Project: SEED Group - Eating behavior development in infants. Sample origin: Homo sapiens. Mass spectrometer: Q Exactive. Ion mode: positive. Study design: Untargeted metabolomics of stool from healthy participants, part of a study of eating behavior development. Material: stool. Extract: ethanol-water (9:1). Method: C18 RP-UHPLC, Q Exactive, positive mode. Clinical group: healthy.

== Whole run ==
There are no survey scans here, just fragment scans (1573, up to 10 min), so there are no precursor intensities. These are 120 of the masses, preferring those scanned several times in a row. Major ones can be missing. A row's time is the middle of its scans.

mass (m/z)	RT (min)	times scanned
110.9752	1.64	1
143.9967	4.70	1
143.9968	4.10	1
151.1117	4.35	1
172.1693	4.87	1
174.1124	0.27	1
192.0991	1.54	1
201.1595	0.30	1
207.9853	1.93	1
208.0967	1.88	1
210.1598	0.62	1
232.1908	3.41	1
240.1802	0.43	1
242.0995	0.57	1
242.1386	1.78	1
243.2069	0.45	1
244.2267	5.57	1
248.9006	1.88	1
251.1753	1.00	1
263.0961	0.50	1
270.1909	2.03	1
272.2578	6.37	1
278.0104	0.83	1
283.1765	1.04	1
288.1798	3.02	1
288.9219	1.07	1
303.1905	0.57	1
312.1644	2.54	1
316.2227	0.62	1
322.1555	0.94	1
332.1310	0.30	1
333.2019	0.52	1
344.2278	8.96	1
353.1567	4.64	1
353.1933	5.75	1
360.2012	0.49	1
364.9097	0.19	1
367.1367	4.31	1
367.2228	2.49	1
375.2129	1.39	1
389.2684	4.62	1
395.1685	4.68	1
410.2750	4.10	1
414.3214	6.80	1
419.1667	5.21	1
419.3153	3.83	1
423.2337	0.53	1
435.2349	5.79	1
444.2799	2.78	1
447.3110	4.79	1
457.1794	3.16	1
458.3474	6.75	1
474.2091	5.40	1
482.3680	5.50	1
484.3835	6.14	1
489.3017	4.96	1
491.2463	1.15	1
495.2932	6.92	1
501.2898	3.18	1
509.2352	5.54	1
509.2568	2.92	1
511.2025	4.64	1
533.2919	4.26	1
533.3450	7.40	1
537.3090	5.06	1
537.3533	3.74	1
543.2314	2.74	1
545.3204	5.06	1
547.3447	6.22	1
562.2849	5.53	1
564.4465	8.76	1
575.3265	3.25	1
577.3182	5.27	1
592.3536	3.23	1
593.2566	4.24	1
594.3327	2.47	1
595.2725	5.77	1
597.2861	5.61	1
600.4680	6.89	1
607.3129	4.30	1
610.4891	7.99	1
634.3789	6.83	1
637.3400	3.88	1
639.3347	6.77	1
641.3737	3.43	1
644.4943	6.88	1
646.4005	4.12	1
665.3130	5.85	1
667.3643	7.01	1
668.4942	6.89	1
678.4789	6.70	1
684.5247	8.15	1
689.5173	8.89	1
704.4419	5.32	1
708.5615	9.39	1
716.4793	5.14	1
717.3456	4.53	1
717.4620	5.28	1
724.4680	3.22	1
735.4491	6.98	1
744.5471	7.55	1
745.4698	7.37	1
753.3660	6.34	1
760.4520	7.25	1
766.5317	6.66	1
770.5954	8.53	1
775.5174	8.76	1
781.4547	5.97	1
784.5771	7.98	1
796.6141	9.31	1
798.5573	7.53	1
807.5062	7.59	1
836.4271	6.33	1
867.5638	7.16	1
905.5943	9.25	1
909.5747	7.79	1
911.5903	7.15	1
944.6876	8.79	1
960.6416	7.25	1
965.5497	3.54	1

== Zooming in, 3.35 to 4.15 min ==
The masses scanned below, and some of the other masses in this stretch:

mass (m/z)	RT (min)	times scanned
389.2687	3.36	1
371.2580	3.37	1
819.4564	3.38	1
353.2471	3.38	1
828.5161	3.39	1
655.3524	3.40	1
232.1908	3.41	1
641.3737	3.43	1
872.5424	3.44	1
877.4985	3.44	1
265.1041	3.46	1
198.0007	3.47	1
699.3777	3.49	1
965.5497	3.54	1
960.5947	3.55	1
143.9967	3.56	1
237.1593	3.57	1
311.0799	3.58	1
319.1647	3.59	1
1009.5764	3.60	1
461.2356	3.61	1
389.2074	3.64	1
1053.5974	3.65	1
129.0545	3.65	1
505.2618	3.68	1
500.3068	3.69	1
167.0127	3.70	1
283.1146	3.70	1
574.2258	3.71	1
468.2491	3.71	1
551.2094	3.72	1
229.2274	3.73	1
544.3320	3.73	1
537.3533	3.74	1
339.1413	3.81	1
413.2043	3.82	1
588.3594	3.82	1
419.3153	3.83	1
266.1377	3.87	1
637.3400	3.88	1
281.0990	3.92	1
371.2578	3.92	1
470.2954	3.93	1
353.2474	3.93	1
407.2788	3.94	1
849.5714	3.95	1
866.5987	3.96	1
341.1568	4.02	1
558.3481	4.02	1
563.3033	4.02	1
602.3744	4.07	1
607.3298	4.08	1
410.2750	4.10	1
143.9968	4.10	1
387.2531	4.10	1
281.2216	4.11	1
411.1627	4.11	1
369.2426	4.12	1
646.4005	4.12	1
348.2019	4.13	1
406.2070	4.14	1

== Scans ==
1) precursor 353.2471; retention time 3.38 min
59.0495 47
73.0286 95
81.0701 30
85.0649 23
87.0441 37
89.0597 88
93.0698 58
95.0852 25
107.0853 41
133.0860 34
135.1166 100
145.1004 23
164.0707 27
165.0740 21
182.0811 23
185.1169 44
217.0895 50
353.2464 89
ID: By mass alone: 135.1166 C10H15+, 107.0853 C8H11+, 95.0852 C7H11+, 93.0698 C7H9+, 89.0597 C4H9O2+, 87.0441 C4H7O2+, 85.0649 C5H9O+, 81.0701 C6H9+, 73.0286 C3H5O2+, 59.0495 C3H7O+.

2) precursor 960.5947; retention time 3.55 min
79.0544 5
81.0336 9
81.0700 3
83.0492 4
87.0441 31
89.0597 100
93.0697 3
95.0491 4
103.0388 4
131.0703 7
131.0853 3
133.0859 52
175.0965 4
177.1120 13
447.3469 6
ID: Likely OCCOCCOCCOCCOCCOCCOCCOCCOCCOCCOCCOCCOCCOCCOCCOCCOCCOCCOCCOCCOCCO (C42H86O22, [M+NH4]+). Estimated probability 0.72. Likely class: Organooxygen compounds. A better scan would help confirm this.
Assigned peaks:
  447.3469 C28H47O4+
  177.1120 C8H17O4+ (piece *CCOCCOCCOCCO)
  175.0965 C8H15O4+
  131.0703 C6H11O3+
  95.0491 C6H7O+
  89.0597 C4H9O2+ (piece *CCOCCO)
  87.0441 C4H7O2+
  81.0336 C5H5O+
  79.0544 C6H7+
Ranked candidates for C42H86O22 [M+NH4]+:
  OCCOCCOCCOCCOCCOCCOCCOCCOCCOCCOCCOCCOCCOCCOCCOCCOCCOCCOCCOCCOCCO (0.72)
  something else (0.28)

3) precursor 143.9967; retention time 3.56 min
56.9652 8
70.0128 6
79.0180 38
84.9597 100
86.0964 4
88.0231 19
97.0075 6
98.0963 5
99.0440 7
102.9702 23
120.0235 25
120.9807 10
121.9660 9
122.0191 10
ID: Likely inorganic or metal-containing ion. A better scan would help confirm this. Estimated probability 0.78.

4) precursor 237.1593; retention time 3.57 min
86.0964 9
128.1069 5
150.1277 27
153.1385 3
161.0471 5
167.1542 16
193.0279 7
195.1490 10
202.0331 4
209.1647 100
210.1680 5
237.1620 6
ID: Likely formula C13H20N2O2 ([M+H]+, ion C13H21N2O2+). Estimated probability 0.70.
Assigned peaks:
  237.1620 C13H21N2O2+ precursor
  209.1647 C12H21N2O+ (CO lost)
  195.1490 C11H19N2O+ (C2H2O lost)
  167.1542 C10H19N2+ (C3H2O2 lost)
  150.1277 C10H16N+ (C3H5NO2 lost)
  128.1069 C7H14NO+
  86.0964 C5H12N+
Ranked candidates for C13H20N2O2 [M+H]+:
  CC(=O)NCCCCCn1c(C)ccc1C=O (in silico) (0.16)
  something else (0.84)

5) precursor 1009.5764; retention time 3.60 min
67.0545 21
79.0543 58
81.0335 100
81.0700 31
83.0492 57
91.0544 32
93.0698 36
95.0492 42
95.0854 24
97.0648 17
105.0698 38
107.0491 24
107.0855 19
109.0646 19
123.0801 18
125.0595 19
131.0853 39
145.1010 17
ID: [M+Na]+ of C44H90O23; best candidate, uncertain: OCCOCCOCCOCCOCCOCCOCCOCCOCCOCCOCCOCCOCCOCCOCCOCCOCCOCCOCCOCCOCCOCCO. Another ion of the same compound would help confirm this. Estimated probability 0.60.
Assigned peaks:
  145.1010 C11H13+
  131.0853 C10H11+
  125.0595 C7H9O2+
  123.0801 C8H11O+
  109.0646 C7H9O+
  107.0855 C8H11+
  107.0491 C7H7O+
  105.0698 C8H9+
  97.0648 C6H9O+
  95.0854 C7H11+
  95.0492 C6H7O+
  93.0698 C7H9+
  91.0544 C7H7+
  83.0492 C5H7O+
  81.0700 C6H9+
  81.0335 C5H5O+
  79.0543 C6H7+
  67.0545 C5H7+

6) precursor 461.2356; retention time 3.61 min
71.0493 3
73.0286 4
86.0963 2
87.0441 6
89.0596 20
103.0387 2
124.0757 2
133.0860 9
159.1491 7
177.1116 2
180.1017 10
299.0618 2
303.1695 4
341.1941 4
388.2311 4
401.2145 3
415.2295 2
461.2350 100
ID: Formula candidates: C18H33N6O8+ 0.31. Neutral losses: C2H4O2 to 401.2145. By mass alone: 159.1491 C8H19N2O+, 124.0757 C7H10NO+, 103.0387 C4H7O3+, 89.0596 C4H9O2+, 87.0441 C4H7O2+, 86.0963 C5H12N+, 73.0286 C3H5O2+, 71.0493 C4H7O+.

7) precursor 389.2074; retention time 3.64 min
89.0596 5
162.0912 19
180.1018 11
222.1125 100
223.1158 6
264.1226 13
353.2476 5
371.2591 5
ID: Best ion formula, uncertain: C21H29N2O5+. A better scan would help confirm this. Estimated probability 0.72.
Assigned peaks:
  264.1226 C14H18NO4+
  222.1125 C12H16NO3+
  180.1018 C10H14NO2+
  162.0912 C10H12NO+

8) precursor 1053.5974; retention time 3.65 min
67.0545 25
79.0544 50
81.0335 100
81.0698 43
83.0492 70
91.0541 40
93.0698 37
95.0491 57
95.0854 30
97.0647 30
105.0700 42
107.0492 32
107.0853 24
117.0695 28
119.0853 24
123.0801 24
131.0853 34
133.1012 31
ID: Best ion formula, uncertain: C46H94NaO24+. Another ion of the same compound would help confirm this. Estimated probability 0.68.
Assigned peaks:
  131.0853 C10H11+
  123.0801 C8H11O+
  119.0853 C9H11+
  117.0695 C9H9+
  107.0853 C8H11+
  107.0492 C7H7O+
  105.0700 C8H9+
  97.0647 C6H9O+
  95.0854 C7H11+
  95.0491 C6H7O+
  93.0698 C7H9+
  91.0541 C7H7+
  83.0492 C5H7O+
  81.0698 C6H9+
  81.0335 C5H5O+
  79.0544 C6H7+
  67.0545 C5H7+

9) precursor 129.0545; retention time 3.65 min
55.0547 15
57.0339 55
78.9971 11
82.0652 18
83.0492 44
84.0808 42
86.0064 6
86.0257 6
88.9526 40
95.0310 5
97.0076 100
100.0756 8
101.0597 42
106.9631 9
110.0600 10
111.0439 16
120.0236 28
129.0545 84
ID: Neutral losses: H2O to 111.0439, CO to 101.0597, CH2O2 to 83.0492, C2H2O3 to 55.0547. By mass alone: 111.0439 C6H7O2+, 101.0597 C5H9O2+, 83.0492 C5H7O+, 57.0339 C3H5O+, 55.0547 C4H7+.

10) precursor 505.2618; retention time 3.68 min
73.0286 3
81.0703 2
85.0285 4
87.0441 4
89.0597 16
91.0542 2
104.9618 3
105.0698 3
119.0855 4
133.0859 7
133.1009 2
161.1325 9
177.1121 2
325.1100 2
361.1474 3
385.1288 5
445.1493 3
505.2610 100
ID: Likely formula C22H42O11 ([M+Na]+, ion C22H42NaO11+). Another ion of the same compound would help confirm this. Estimated probability 0.89.
Assigned peaks:
  505.2610 C22H42NaO11+ precursor
  361.1474 C14H26NaO9+
  325.1100 C10H22NaO10+
  177.1121 C8H17O4+
  161.1325 C12H17+
  119.0855 C9H11+
  105.0698 C8H9+
  91.0542 C7H7+
  89.0597 C4H9O2+
  87.0441 C4H7O2+
  85.0285 C4H5O2+
  81.0703 C6H9+
  73.0286 C3H5O2+

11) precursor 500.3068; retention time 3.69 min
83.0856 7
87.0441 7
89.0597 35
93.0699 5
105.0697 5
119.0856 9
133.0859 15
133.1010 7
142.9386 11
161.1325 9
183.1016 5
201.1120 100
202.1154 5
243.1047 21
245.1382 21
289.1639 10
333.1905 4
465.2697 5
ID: Appears at about the same time as scan 10, and together they fit one molecule, C22H42O11, as [M+Na]+ there and [M+NH4]+ here. The ion is then C22H46NO11+.
Assigned peaks:
  465.2697 C22H41O10+ (H2O + NH3 lost)
  245.1382 C12H21O5+
  201.1120 C10H17O4+
  183.1016 C10H15O3+
  161.1325 C12H17+
  119.0856 C9H11+
  105.0697 C8H9+
  93.0699 C7H9+
  89.0597 C4H9O2+
  87.0441 C4H7O2+
  83.0856 C6H11+

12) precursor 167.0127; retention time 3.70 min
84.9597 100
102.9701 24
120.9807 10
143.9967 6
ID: Likely inorganic or metal-containing ion. Estimated probability 0.80.

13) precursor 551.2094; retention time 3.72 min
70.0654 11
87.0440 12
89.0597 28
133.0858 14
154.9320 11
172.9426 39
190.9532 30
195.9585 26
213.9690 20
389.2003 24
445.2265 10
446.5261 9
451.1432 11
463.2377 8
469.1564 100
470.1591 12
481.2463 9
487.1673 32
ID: By mass alone: 89.0597 C4H9O2+, 87.0440 C4H7O2+, 70.0654 C4H8N+.

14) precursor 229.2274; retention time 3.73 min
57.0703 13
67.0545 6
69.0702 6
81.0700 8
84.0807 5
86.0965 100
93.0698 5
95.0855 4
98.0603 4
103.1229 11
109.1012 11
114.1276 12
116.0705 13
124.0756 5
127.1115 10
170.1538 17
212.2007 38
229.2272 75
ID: Likely formula C13H28N2O ([M+H]+, ion C13H29N2O+). Estimated probability 0.94.
Assigned peaks:
  229.2272 C13H29N2O+ precursor
  212.2007 C13H26NO+ (NH3 lost)
  170.1538 C10H20NO+ (C3H9N lost)
  127.1115 C8H15O+
  114.1276 C7H16N+
  109.1012 C8H13+
  103.1229 C5H15N2+
  98.0603 C5H8NO+
  95.0855 C7H11+
  93.0698 C7H9+
  86.0965 C5H12N+
  84.0807 C5H10N+
  81.0700 C6H9+
  69.0702 C5H9+
  67.0545 C5H7+
  57.0703 C4H9+

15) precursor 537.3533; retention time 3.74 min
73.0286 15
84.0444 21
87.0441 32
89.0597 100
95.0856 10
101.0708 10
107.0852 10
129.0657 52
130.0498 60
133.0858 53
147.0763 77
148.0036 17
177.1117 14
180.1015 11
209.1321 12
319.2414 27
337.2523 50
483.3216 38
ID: Likely Gln-CA, CC(CCC(=O)NC(CCC(N)=O)C(=O)O)C1CCC2C3C(O)CC4CC(O)CCC4(C)C3CC(O)C12C or a close isomer (C29H48N2O7, [M+H]+). Estimated probability 0.85.
Assigned peaks:
  483.3216 C29H43N2O4+ (3 H2O lost)
  209.1321 C16H17+
  180.1015 C10H14NO2+
  147.0763 C5H11N2O3+
  130.0498 C5H8NO3+
  129.0657 C5H9N2O2+
  107.0852 C8H11+
  101.0708 C4H9N2O+
  95.0856 C7H11+
  87.0441 C4H7O2+
  84.0444 C4H6NO+
  73.0286 C3H5O2+

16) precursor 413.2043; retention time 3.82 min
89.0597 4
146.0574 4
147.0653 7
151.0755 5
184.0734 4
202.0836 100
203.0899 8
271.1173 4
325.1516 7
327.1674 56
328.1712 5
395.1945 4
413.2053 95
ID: Formula candidates: C21H30N2NaO5+ 0.09. By mass alone: 147.0653 C6H11O4+.

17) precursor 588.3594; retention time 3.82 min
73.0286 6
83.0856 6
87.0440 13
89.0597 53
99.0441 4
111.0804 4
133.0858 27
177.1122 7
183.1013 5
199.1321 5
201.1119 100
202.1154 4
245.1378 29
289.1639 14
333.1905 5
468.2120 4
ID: Likely formula C26H50O13 ([M+NH4]+, ion C26H54NO13+). Estimated probability 0.97.
Assigned peaks:
  289.1639 C14H25O6+
  245.1378 C12H21O5+
  201.1119 C10H17O4+
  199.1321 C11H19O3+
  183.1013 C10H15O3+
  177.1122 C8H17O4+
  89.0597 C4H9O2+
  87.0440 C4H7O2+
  83.0856 C6H11+
  73.0286 C3H5O2+
Ranked candidates for C26H50O13 [M+NH4]+:
  O=C(CCCCCCC(=O)OCCOCCOCCOCCOCCO)OCCOCCOCCOCCO (in silico) (0.19)
  something else (0.81)

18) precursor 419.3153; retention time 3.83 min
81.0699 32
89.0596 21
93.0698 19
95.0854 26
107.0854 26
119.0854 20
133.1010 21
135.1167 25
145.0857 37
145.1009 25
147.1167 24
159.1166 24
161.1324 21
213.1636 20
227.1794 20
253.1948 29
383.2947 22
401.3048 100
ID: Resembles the [M+H-2H2O]+ spectrum of Varanic acid (CC(CCC(O)C(C)C(=O)O)C1CCC2C3C(O)CC4CC(O)CCC4(C)C3CC(O)C12C, m/z 431.3156); the precursor differs by -C. (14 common, 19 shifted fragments) That gives C26H43O4+. The formula is firmer than the structure.
Assigned peaks:
  401.3048 C26H41O3+ (H2O lost)
  383.2947 C26H39O2+ (2 H2O lost)
  227.1794 C17H23+
  213.1636 C16H21+
  161.1324 C12H17+
  159.1166 C12H15+
  147.1167 C11H15+
  145.1009 C11H13+
  145.0857 C7H13O3+
  135.1167 C10H15+
  119.0854 C9H11+
  107.0854 C8H11+
  95.0854 C7H11+
  93.0698 C7H9+

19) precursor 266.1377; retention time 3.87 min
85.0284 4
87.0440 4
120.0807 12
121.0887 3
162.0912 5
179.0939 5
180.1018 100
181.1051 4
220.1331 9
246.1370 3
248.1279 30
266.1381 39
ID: Best ion formula, uncertain: C14H20NO4+. Estimated probability 0.76.
Assigned peaks:
  266.1381 C14H20NO4+ precursor
  248.1279 C14H18NO3+ (H2O lost)
  220.1331 C13H18NO2+ (CH2O2 lost)
  180.1018 C10H14NO2+ (C4H6O2 lost)
  162.0912 C10H12NO+
  120.0807 C8H10N+
  87.0440 C4H7O2+
  85.0284 C4H5O2+

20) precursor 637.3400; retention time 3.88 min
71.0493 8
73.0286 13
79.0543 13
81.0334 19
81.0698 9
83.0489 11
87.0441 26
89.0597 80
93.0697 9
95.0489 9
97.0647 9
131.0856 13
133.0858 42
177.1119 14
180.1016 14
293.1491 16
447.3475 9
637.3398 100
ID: Likely formula C28H54O14 ([M+Na]+, ion C28H54NaO14+). Another ion of the same compound would help confirm this. Estimated probability 0.92.
Assigned peaks:
  637.3398 C28H54NaO14+ precursor
  177.1119 C8H17O4+
  131.0856 C10H11+
  97.0647 C6H9O+
  95.0489 C6H7O+
  93.0697 C7H9+
  89.0597 C4H9O2+
  87.0441 C4H7O2+
  83.0489 C5H7O+
  81.0698 C6H9+
  81.0334 C5H5O+
  79.0543 C6H7+
  73.0286 C3H5O2+
  71.0493 C4H7O+

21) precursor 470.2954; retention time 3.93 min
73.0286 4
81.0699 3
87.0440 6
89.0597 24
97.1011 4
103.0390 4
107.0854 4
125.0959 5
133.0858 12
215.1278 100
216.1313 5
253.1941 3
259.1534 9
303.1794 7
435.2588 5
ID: Likely formula C21H40O10 ([M+NH4]+, ion C21H44NO10+). Estimated probability 0.92.
Assigned peaks:
  435.2588 C21H39O9+ (H2O + NH3 lost)
  215.1278 C11H19O4+
  125.0959 C8H13O+
  97.1011 C7H13+
  89.0597 C4H9O2+
  87.0440 C4H7O2+
  73.0286 C3H5O2+
Ranked candidates for C21H40O10 [M+NH4]+:
  O=C(O)CCCCCCCC(=O)OCCOCCOCCOCCOCCOCCO (in silico) (0.19)
  something else (0.81)

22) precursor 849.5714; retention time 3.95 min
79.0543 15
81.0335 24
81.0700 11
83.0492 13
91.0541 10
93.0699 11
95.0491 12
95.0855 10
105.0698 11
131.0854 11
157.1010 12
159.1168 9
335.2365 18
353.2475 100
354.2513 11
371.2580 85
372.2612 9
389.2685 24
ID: The ion is C48H81O12+. Estimated probability 1.00.
Assigned peaks:
  389.2685 C24H37O4+
  371.2580 C24H35O3+
  353.2475 C24H33O2+
  335.2365 C24H31O+
  159.1168 C12H15+
  157.1010 C12H13+
  131.0854 C10H11+
  105.0698 C8H9+
  95.0855 C7H11+
  95.0491 C6H7O+
  93.0699 C7H9+
  91.0541 C7H7+
  83.0492 C5H7O+
  81.0700 C6H9+
  81.0335 C5H5O+
  79.0543 C6H7+

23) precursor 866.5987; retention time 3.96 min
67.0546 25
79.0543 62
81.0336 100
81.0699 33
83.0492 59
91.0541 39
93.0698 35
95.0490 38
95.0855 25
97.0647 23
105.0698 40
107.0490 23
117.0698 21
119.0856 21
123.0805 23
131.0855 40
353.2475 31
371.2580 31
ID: Best ion formula, uncertain: C48H84NO12+. Another ion of the same compound would help confirm this. Estimated probability 0.73.
Assigned peaks:
  371.2580 C24H35O3+
  353.2475 C24H33O2+
  131.0855 C10H11+
  123.0805 C8H11O+
  119.0856 C9H11+
  117.0698 C9H9+
  107.0490 C7H7O+
  105.0698 C8H9+
  97.0647 C6H9O+
  95.0855 C7H11+
  95.0490 C6H7O+
  93.0698 C7H9+
  91.0541 C7H7+
  83.0492 C5H7O+
  81.0699 C6H9+
  81.0336 C5H5O+
  79.0543 C6H7+
  67.0546 C5H7+

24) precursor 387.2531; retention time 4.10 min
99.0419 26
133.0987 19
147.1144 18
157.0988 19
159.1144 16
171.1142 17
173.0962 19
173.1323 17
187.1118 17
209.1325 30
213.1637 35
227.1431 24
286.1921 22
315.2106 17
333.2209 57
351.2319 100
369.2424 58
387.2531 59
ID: Level 3: related to the [M+H]+ ion of a known compound, CC(CCC(=O)O)C1CCC2C3CC(=O)C4CC(=O)CCC4(C)C3CCC12C, with -H2 (-2.0157 Da). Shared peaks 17, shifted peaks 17. Likely C24H34O4, observed as [M+H]+. The link is tentative.
Assigned peaks:
  387.2531 C24H35O4+ precursor
  369.2424 C24H33O3+ (H2O lost)
  351.2319 C24H31O2+ (2 H2O lost)
  333.2209 C24H29O+ (3 H2O lost)
  227.1431 C16H19O+
  213.1637 C16H21+
  209.1325 C16H17+
  187.1118 C13H15O+
  173.1323 C13H17+
  173.0962 C12H13O+

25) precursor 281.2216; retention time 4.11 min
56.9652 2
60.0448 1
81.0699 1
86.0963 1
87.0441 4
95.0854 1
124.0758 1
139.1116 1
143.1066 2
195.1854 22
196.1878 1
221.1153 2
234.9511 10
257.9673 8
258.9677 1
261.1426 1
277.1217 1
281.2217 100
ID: Best ion formula, uncertain: C16H29N2O2+. Another ion of the same compound would help confirm this. Estimated probability 0.55.
Assigned peaks:
  281.2217 C16H29N2O2+ precursor
  195.1854 C12H23N2+ (C4H6O2 lost)
  143.1066 C8H15O2+
  139.1116 C9H15O+
  124.0758 C7H10NO+
  95.0854 C7H11+
  87.0441 C4H7O2+
  81.0699 C6H9+
  60.0448 C2H6NO+

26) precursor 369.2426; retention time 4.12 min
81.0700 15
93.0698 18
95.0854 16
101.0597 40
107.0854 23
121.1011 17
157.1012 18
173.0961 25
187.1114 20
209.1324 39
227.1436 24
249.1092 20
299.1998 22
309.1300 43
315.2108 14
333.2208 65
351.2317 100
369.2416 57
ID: Appears at about the same time as scan 24, and the two masses fit one molecule, C24H34O4, as [M+H]+ there and [M+H-H2O]+ here. So this ion is probably C24H33O3+.
Assigned peaks:
  369.2416 C24H33O3+ precursor
  351.2317 C24H31O2+ (H2O lost)
  333.2208 C24H29O+ (2 H2O lost)
  315.2108 C24H27+ (3 H2O lost)
  299.1998 C20H27O2+ (C4H6O lost)
  227.1436 C16H19O+
  209.1324 C16H17+
  187.1114 C13H15O+
  173.0961 C12H13O+
  157.1012 C12H13+
  121.1011 C9H13+
  107.0854 C8H11+
  101.0597 C5H9O2+
  95.0854 C7H11+
  93.0698 C7H9+
  81.0700 C6H9+

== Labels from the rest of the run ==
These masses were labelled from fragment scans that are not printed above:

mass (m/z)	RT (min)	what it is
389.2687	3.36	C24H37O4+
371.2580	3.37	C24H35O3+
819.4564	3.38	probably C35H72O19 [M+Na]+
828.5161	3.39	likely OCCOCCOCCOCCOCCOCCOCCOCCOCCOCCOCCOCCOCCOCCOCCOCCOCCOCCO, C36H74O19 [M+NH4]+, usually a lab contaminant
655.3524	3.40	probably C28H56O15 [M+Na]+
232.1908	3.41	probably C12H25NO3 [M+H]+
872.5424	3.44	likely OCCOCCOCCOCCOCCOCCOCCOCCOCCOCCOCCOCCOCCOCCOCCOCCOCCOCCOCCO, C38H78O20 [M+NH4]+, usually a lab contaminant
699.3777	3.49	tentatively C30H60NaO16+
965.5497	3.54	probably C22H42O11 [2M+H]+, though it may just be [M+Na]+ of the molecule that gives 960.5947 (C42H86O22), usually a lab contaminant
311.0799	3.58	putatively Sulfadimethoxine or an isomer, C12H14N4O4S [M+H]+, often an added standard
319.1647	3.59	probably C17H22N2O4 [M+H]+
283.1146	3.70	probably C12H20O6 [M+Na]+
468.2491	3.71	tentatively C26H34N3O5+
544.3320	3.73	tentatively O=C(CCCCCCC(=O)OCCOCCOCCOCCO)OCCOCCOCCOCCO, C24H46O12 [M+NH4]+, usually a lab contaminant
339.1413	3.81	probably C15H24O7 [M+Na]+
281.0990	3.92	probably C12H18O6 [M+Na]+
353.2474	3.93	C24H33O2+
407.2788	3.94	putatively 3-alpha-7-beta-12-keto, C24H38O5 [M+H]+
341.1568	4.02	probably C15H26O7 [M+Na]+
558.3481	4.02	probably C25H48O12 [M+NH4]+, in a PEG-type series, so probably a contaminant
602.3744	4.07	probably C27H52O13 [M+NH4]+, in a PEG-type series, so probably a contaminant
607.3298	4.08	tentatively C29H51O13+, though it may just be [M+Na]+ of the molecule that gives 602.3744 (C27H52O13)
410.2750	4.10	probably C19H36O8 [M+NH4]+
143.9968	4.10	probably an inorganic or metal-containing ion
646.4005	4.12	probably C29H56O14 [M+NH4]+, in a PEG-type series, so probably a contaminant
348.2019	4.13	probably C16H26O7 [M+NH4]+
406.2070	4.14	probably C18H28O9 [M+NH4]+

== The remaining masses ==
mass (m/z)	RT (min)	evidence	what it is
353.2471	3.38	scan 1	unassigned
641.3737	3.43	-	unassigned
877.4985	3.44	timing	probably [M+Na]+ of the molecule that gives 872.5424 (C38H78O20), usually a lab contaminant
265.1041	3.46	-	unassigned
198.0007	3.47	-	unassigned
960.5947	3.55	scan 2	likely OCCOCCOCCOCCOCCOCCOCCOCCOCCOCCOCCOCCOCCOCCOCCOCCOCCOCCOCCOCCOCCO, C42H86O22 [M+NH4]+, usually a lab contaminant
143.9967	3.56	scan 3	probably an inorganic or metal-containing ion
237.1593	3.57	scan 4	probably C13H20N2O2 [M+H]+
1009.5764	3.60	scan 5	tentatively OCCOCCOCCOCCOCCOCCOCCOCCOCCOCCOCCOCCOCCOCCOCCOCCOCCOCCOCCOCCOCCOCCO, C44H90O23 [M+Na]+, usually a lab contaminant
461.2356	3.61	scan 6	unassigned
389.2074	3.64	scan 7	tentatively C21H29N2O5+
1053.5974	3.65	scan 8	tentatively C46H94NaO24+
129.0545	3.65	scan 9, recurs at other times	unassigned (perhaps background, or a peak's tail)
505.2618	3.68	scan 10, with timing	probably [M+Na]+ of the molecule that gives 500.3068 (C22H42O11)
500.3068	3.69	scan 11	probably C22H42O11 [M+NH4]+
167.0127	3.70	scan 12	probably an inorganic or metal-containing ion
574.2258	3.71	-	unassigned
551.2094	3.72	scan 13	unassigned
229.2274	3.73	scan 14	probably C13H28N2O [M+H]+
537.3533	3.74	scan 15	likely Gln-CA or an isomer, C29H48N2O7 [M+H]+
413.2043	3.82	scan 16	unassigned
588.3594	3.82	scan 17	probably C26H50O13 [M+NH4]+
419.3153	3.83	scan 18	C26H43O4+
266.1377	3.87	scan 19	tentatively C14H20NO4+
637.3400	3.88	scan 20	probably C28H54O14 [M+Na]+
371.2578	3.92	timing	probably [M+H-2H2O]+ of the molecule that gives 407.2788 (putatively 3-alpha-7-beta-12-keto)
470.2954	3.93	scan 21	probably C21H40O10 [M+NH4]+
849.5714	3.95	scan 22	C48H81O12+
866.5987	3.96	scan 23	tentatively C48H84NO12+
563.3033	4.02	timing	probably [M+Na]+ of the molecule that gives 558.3481 (C25H48O12), in a PEG-type series, so probably a contaminant
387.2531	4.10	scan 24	probably C24H34O4 [M+H]+
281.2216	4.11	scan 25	tentatively C16H29N2O2+
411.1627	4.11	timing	probably [M+Na]+ of the molecule that gives 406.2070 (C18H28O9)
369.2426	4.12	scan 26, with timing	probably [M+H-H2O]+ of the molecule that gives 387.2531 (C24H34O4)

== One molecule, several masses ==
- At 3.44 min, 2 masses probably come from one molecule, likely OCCOCCOCCOCCOCCOCCOCCOCCOCCOCCOCCOCCOCCOCCOCCOCCOCCOCCOCCO (C38H78O20), usually a lab contaminant: 872.5424 [M+NH4]+ and 877.4985 [M+Na]+.
- At 3.69 min, 2 masses probably come from one molecule, C22H42O11: 500.3068 [M+NH4]+ and 505.2618 [M+Na]+.
- At 3.94 min, 2 masses probably come from one molecule, putatively 3-alpha-7-beta-12-keto (C24H38O5): 407.2788 [M+H]+ and 371.2578 [M+H-2H2O]+.
- At 4.02 min, 2 masses probably come from one molecule, C25H48O12, in a PEG-type series, so probably a contaminant: 558.3481 [M+NH4]+ and 563.3033 [M+Na]+.
- At 4.10 min, 2 masses probably come from one molecule, C24H34O4: 387.2531 [M+H]+ and 369.2426 [M+H-H2O]+.
- At 4.14 min, 2 masses probably come from one molecule, C18H28O9: 406.2070 [M+NH4]+ and 411.1627 [M+Na]+.